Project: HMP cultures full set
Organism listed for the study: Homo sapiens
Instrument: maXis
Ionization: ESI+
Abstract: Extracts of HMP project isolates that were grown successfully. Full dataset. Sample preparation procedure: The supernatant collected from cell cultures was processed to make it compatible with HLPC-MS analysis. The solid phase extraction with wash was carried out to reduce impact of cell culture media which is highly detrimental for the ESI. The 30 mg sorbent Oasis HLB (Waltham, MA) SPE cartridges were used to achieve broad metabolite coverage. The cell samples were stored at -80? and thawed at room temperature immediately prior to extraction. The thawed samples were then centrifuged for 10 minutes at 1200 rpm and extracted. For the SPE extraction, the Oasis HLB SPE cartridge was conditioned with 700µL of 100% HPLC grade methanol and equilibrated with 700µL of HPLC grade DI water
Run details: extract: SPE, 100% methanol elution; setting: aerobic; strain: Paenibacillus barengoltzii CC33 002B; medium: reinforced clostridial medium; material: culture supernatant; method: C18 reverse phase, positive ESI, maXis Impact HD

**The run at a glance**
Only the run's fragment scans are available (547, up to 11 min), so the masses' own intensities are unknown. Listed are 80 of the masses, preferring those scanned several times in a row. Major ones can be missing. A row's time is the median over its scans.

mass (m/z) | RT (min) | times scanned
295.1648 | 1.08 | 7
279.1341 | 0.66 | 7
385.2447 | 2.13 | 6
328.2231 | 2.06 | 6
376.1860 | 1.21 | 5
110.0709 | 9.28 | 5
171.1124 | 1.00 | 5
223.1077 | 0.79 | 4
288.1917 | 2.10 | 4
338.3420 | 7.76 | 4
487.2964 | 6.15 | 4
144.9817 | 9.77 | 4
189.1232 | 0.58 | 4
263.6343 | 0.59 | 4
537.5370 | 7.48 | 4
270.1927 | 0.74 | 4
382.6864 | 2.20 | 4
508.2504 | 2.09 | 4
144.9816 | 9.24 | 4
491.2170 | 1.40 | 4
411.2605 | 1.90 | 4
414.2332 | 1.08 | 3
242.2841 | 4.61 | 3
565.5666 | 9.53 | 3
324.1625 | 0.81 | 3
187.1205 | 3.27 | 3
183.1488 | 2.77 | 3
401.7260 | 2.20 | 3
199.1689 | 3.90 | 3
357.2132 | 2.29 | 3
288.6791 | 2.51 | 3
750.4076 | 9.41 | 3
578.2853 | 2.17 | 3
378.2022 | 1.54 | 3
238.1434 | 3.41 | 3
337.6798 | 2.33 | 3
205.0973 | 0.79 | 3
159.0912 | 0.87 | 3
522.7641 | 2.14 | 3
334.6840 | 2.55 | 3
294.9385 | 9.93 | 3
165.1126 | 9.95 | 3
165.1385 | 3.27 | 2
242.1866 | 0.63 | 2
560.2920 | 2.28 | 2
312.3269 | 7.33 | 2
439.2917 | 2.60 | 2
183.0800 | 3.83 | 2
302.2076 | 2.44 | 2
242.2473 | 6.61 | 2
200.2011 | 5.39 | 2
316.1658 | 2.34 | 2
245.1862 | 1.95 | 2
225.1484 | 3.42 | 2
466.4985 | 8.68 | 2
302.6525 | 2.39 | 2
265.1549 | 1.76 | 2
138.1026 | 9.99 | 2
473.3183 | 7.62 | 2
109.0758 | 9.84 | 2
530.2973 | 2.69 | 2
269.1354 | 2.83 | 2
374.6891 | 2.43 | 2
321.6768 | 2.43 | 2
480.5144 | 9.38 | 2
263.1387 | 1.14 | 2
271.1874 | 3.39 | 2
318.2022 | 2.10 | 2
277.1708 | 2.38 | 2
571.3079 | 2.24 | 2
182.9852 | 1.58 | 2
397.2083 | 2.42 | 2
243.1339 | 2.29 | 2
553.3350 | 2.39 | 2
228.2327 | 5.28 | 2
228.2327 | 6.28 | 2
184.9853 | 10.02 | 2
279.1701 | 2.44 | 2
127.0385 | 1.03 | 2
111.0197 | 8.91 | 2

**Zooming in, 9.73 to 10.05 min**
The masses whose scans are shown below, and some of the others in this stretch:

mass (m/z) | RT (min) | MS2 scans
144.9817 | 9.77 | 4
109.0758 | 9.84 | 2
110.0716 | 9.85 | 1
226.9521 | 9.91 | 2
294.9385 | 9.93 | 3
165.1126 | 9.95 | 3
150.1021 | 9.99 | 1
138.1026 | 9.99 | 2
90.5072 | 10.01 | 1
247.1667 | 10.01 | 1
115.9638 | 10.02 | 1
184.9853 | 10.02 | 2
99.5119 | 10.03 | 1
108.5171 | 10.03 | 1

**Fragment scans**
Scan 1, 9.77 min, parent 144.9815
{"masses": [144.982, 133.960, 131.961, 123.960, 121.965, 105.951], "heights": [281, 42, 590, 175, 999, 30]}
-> Reads as inorganic or metal-containing ion.

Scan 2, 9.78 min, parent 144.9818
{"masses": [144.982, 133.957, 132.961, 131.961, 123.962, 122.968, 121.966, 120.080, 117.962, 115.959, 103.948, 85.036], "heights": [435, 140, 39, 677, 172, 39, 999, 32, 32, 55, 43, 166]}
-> Reads as inorganic or metal-containing ion.

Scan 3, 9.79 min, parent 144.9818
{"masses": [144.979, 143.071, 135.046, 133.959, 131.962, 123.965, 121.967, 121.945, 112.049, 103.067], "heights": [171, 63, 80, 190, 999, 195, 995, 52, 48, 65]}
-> Reads as inorganic or metal-containing ion.

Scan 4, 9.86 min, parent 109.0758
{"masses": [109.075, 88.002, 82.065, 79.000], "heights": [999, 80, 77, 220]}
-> Mass differences fit HCN to 82.065. Likely formula C6H8N2 ([M+H]+, ion C6H9N2+).

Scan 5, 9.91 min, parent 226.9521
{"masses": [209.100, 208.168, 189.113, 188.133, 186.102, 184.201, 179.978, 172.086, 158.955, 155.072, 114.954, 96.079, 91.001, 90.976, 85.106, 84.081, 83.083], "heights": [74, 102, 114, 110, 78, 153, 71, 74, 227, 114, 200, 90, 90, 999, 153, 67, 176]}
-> Reads as salt cluster ion. This scan alone may not settle the call.

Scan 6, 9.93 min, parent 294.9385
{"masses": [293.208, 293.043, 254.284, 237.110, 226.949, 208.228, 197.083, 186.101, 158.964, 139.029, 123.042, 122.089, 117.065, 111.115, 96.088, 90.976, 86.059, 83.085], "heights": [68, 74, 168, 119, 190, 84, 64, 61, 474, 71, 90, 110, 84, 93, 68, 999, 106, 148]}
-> By mass alone: 83.085 C6H11+.

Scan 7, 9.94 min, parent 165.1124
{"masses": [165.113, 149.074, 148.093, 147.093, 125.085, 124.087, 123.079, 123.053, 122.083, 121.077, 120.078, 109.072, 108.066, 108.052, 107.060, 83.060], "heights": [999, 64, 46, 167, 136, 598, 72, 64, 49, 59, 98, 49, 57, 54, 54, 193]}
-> Composition C8H13N4+; not identified further. This scan alone may not settle the call.

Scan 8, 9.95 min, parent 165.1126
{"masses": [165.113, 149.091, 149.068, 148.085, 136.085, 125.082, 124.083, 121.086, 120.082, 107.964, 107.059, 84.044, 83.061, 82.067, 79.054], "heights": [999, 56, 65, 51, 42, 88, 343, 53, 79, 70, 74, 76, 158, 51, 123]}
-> Mass differences fit NH3 to 148.085. Composition C8H13N4+; not identified further. This scan alone may not settle the call.

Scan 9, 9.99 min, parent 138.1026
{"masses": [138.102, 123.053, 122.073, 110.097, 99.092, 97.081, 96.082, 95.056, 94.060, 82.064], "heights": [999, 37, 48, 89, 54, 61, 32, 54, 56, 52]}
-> Fragments: 99.092 C5H11N2+, 96.082 C6H10N+, 82.064 C5H8N+. Likely formula C7H11N3 ([M+H]+, ion C7H12N3+).

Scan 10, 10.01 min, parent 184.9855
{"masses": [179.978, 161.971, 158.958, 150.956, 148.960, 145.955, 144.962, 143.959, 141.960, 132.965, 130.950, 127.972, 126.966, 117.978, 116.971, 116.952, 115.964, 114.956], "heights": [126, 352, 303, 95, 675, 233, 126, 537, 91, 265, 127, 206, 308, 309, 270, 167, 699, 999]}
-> Reads as inorganic or metal-containing ion.

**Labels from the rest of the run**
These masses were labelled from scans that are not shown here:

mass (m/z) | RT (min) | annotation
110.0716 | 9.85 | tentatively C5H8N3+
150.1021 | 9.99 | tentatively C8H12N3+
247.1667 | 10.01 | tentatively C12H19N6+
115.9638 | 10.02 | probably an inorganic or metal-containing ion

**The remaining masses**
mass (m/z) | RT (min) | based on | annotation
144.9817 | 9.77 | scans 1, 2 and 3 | probably an inorganic or metal-containing ion
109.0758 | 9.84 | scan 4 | probably C6H8N2 [M+H]+
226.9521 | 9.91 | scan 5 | probably a salt cluster ion
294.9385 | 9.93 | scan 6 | unlabelled
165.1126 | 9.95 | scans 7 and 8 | probably C8H13N4+
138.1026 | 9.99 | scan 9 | probably C7H11N3 [M+H]+
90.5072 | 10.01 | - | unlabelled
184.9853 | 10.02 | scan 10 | probably an inorganic or metal-containing ion
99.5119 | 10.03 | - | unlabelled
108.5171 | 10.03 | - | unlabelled